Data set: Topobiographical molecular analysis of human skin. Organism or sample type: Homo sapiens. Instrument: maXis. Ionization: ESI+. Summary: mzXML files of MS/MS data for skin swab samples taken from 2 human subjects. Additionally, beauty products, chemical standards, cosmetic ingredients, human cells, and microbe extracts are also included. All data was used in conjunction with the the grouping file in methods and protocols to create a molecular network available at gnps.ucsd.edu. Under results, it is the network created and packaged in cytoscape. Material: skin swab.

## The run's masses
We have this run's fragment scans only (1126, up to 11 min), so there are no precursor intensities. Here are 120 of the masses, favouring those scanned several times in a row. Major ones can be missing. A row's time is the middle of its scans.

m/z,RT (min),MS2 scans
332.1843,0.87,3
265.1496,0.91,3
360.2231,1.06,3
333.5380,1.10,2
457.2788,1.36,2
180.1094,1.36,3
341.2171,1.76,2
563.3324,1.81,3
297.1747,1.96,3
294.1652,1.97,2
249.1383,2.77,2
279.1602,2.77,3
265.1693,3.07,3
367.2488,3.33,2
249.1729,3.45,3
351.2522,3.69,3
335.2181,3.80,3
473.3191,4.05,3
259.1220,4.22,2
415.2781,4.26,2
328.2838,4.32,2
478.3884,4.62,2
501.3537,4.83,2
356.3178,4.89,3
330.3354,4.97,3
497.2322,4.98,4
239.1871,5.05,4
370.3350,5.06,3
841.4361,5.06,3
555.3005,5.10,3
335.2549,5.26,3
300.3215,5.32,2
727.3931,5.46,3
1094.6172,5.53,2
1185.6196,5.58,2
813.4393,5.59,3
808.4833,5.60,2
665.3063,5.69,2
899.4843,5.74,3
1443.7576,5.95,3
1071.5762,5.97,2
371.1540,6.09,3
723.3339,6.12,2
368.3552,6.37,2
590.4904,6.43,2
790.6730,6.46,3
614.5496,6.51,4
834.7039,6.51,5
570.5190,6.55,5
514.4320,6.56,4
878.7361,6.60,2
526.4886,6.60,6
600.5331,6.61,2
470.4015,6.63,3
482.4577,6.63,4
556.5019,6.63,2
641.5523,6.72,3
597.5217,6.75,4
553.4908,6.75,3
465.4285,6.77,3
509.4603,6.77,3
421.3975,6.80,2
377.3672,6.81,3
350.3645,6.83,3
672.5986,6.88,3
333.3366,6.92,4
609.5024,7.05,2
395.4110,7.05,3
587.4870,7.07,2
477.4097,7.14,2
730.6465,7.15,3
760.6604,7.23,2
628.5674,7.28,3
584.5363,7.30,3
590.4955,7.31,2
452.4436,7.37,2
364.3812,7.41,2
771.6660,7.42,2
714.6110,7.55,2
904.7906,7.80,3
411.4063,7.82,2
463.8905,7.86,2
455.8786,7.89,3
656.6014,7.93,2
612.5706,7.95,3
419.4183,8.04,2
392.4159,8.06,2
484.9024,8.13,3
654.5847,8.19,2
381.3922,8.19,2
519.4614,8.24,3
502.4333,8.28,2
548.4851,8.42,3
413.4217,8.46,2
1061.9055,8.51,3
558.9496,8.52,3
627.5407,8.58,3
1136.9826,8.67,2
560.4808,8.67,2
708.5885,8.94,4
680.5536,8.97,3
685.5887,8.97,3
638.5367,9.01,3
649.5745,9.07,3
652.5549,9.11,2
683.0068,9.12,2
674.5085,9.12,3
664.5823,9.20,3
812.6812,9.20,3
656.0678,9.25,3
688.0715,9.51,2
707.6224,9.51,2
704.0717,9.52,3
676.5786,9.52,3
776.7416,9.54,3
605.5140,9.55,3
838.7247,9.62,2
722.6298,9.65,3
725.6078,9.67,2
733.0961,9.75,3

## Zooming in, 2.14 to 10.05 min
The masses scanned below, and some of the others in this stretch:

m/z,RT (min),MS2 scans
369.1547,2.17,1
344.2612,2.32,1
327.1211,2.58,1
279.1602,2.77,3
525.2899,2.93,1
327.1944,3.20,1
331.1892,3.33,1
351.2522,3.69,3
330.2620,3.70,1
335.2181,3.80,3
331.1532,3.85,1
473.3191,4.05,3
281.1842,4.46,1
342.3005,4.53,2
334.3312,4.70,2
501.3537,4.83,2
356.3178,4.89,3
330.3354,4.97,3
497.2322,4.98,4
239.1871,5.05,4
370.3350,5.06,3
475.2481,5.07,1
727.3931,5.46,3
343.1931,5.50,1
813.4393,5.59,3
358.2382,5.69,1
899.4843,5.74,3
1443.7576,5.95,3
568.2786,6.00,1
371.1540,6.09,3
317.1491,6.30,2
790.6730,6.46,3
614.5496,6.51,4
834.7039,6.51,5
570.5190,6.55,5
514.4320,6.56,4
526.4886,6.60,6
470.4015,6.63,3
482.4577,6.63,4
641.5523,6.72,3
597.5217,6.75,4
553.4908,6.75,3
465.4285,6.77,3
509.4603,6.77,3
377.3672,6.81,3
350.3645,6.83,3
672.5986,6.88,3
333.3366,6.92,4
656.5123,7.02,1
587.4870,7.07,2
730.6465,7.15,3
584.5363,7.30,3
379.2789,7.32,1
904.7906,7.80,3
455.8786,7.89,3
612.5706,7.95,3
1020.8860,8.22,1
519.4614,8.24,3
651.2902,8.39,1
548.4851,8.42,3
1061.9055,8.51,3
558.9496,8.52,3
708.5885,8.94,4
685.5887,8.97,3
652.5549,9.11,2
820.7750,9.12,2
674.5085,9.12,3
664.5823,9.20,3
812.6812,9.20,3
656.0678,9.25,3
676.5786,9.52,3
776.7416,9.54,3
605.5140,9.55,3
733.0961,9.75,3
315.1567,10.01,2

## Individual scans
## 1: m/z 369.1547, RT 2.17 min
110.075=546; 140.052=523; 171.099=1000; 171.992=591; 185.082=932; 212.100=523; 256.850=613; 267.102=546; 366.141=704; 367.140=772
Tentative composition C18H25O8+. This ion alone may not settle the call.

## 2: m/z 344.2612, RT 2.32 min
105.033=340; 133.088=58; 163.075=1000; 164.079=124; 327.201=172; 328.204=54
Tentative composition C22H34NO2+. A better scan would help confirm this. Estimated probability 0.71.
Peaks: m/z 105.033 C7H5O+; m/z 163.075 C10H11O2+

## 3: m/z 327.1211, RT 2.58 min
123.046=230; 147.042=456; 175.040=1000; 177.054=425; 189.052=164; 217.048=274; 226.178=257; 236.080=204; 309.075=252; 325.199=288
Tentative composition C19H19O5+. A better scan would help confirm this.

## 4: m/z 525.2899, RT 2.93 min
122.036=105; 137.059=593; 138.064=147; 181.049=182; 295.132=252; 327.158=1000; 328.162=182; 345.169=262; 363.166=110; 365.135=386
Tentative composition C24H45O12+. This ion alone may not settle the call. Much of the strong signal is not assigned to this ion.

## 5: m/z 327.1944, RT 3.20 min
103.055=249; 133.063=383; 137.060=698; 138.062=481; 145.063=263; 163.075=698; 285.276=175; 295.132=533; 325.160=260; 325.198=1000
Tentative composition C21H27O3+. This ion alone may not settle the call. Much of the strong signal is not assigned to this ion.

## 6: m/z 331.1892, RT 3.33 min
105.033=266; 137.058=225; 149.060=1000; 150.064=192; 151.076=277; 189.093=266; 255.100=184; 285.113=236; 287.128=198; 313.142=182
Tentative composition C20H27O4+. A better scan would help confirm this. Estimated probability 0.67.
Peaks: m/z 105.033 C7H5O+; m/z 137.058 C8H9O2+; m/z 149.060 C9H9O2+; m/z 151.076 C9H11O2+; m/z 287.128 C17H19O4+ (loss of C3H8)

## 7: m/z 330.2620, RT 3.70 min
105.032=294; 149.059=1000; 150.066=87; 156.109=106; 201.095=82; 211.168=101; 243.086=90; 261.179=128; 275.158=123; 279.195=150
Tentative composition C18H36NO4+. A better scan would help confirm this. Estimated probability 0.79.
Peaks: m/z 105.032 C7H5O+; m/z 149.059 C9H9O2+; m/z 211.168 C13H23O2+

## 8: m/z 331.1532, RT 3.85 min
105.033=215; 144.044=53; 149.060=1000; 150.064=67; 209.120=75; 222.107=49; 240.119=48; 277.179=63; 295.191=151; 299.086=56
Tentative composition C19H23O5+. A better scan would help confirm this. Estimated probability 0.66.
Peaks: m/z 105.033 C7H5O+; m/z 149.060 C9H9O2+

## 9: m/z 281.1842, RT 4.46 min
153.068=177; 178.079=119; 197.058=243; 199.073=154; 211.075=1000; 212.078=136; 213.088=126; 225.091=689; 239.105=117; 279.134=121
Probably not a sample metabolite as such: calcium adduct ion, CaC9H29N4O3+. Estimated probability 0.55.

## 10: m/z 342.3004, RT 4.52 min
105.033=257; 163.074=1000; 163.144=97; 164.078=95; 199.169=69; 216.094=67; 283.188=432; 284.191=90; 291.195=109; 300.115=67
Tentative composition C20H40NO3+.

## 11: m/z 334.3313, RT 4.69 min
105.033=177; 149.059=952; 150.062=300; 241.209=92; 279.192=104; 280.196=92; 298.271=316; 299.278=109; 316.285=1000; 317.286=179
Tentative composition C19H44NO3+. This ion alone may not settle the call.

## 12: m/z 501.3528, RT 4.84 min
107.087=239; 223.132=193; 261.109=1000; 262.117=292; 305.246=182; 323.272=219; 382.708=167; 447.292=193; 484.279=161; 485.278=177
Tentative composition C31H49O5+. This spectrum alone may not be enough to confirm it.

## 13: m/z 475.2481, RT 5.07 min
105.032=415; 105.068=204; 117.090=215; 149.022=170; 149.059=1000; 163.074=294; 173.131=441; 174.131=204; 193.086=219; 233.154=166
Tentative composition C30H35O5+. Estimated probability 0.57.
Peaks: m/z 105.032 C7H5O+; m/z 105.068 C8H9+; m/z 117.090 C6H13O2+; m/z 149.022 C8H5O3+; m/z 149.059 C9H9O2+; m/z 163.074 C10H11O2+; m/z 173.131 C13H17+; m/z 193.086 C11H13O3+; m/z 233.154 C15H21O2+
Structure candidates for C30H34O5 [M+H]+, most likely first: CCc1ccc(OC(CC)CCOc2ccc(CCC(=O)O)c(C)c2)c(C(=O)c2ccccc2)c1 (0.37); CCc1ccc(OCCCC(C)Oc2ccc(CCC(=O)O)c(C)c2)c(C(=O)c2ccccc2)c1 (0.04); not listed (0.59)

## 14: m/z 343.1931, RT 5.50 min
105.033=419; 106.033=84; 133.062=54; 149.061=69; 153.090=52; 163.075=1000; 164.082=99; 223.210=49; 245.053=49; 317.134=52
Tentative composition C21H27O4+. A better scan would help confirm this. Estimated probability 0.56.
Peaks: m/z 105.033 C7H5O+; m/z 149.061 C9H9O2+; m/z 153.090 C9H13O2+; m/z 163.075 C10H11O2+

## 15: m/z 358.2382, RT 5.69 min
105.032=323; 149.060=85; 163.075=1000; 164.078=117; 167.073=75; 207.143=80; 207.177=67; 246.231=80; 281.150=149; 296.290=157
Tentative composition C22H32NO3+. Estimated probability 0.66.
Peaks: m/z 105.032 C7H5O+; m/z 149.060 C9H9O2+; m/z 163.075 C10H11O2+; m/z 281.150 C19H21O2+
Structure candidates for C22H31NO3 [M+H]+, most likely first: oxybutynin, CCN(CC)CC#CCOC(=O)C(O)(c1ccccc1)C1CCCCC1 (0.06); CCCCCCCC=CC=CC(=O)NCCc1ccc2c(c1)OCCO2 (0.04); not listed (0.90)

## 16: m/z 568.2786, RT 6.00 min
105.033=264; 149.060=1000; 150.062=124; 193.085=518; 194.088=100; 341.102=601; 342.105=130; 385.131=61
Tentative composition C28H42NO11+. Estimated probability 0.56.
Peaks: m/z 105.033 C7H5O+; m/z 149.060 C9H9O2+; m/z 193.085 C11H13O3+; m/z 341.102 C12H21O11+

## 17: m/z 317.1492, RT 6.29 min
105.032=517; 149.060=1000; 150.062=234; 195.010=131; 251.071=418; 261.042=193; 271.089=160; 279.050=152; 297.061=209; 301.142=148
Tentative composition C17H21N2O4+.

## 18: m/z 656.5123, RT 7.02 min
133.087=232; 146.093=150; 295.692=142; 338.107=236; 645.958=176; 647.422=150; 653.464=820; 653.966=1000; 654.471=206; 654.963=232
Tentative composition C36H72NaO8+. What was isolated is the M+1 isotope of that ion.

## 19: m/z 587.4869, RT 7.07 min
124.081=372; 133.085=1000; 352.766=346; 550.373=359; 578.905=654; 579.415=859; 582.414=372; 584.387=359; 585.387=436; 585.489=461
Tentative composition C34H67O7+. A better scan would help confirm this.

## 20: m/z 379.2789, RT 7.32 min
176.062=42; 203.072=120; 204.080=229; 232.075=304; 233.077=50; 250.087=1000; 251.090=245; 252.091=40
Tentative composition C21H40NaO4+. This ion alone may not settle the call. Much of the strong signal is not assigned to this ion.

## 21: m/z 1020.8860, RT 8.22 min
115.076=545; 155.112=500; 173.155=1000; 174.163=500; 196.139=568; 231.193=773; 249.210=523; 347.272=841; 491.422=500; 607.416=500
Tentative composition C66H118NO6+. A better scan would help confirm this.

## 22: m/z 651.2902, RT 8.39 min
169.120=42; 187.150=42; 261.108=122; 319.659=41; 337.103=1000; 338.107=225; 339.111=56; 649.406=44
Tentative composition C38H44NaO8+. This ion alone may not settle the call. Estimated probability 0.54.

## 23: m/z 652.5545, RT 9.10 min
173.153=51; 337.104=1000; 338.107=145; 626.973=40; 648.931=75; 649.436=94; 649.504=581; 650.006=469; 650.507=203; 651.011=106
Tentative composition C39H74NO6+. This ion alone may not settle the call.

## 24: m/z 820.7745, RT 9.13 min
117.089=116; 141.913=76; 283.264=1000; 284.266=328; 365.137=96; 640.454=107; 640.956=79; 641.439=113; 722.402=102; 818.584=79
Tentative composition C52H102NO5+. Estimated probability 0.57.
Peaks: m/z 117.089 C6H13O2+; m/z 283.264 C18H35O2+

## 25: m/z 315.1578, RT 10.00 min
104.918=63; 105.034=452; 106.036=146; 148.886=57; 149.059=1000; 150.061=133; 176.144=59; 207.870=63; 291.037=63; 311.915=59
Tentative composition C19H23O4+. A better scan would help confirm this. Estimated probability 0.75.
Peaks: m/z 105.034 C7H5O+; m/z 149.059 C9H9O2+

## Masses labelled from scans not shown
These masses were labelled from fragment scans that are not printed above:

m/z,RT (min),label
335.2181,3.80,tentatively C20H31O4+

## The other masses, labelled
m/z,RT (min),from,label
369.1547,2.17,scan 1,tentatively C18H25O8+
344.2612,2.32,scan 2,tentatively C22H34NO2+
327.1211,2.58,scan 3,tentatively C19H19O5+
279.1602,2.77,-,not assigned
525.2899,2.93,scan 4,tentatively C24H45O12+ (the spectrum may be mixed)
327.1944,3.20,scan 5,tentatively C21H27O3+ (the spectrum may be mixed)
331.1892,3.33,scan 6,tentatively C20H27O4+
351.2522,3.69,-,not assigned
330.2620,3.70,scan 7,tentatively C18H36NO4+
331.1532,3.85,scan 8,tentatively C19H23O5+
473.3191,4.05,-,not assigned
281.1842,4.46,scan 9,probably a calcium adduct ion
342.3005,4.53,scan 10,tentatively C20H40NO3+
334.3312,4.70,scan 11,tentatively C19H44NO3+
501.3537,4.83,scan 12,tentatively C31H49O5+
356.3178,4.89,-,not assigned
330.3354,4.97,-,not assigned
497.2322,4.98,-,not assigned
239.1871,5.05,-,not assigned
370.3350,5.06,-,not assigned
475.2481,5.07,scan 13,tentatively C30H35O5+
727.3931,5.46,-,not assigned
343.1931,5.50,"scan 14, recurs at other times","tentatively C21H27O4+ (perhaps background, or a peak's tail)"
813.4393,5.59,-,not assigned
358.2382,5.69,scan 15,tentatively C22H32NO3+
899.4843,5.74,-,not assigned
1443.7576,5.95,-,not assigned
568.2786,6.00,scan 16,tentatively C28H42NO11+
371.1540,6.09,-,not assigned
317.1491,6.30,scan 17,tentatively C17H21N2O4+
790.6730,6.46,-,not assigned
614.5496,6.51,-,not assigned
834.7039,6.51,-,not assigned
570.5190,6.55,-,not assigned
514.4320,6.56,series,"likely an ethoxylated polymer, in a series with steps of C2H4O"
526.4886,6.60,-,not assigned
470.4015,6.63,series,"likely an ethoxylated polymer, in a series with steps of C2H4O"
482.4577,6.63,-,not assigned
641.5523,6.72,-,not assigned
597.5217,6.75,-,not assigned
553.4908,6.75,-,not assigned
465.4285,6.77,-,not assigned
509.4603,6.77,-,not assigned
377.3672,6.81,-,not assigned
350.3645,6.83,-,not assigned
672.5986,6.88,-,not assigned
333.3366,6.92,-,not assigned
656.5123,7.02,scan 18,perhaps an isotope peak of C36H72NaO8+
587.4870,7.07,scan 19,"tentatively C34H67O7+, in a PEG-type series, so probably a contaminant"
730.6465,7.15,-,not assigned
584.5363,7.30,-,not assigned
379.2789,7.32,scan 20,tentatively C21H40NaO4+ (the spectrum may be mixed)
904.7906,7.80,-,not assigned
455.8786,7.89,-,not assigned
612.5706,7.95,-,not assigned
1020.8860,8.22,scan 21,tentatively C66H118NO6+
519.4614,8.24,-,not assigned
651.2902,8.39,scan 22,tentatively C38H44NaO8+
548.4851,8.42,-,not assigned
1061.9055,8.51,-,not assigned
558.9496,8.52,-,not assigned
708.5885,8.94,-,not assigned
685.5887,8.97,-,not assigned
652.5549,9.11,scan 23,tentatively C39H74NO6+
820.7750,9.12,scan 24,tentatively C52H102NO5+
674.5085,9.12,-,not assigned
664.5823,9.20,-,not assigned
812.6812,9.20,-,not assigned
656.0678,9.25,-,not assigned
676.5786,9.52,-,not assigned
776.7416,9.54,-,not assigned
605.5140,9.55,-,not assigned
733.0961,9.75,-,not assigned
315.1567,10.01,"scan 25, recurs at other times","tentatively C19H23O4+ (perhaps background, or a peak's tail)"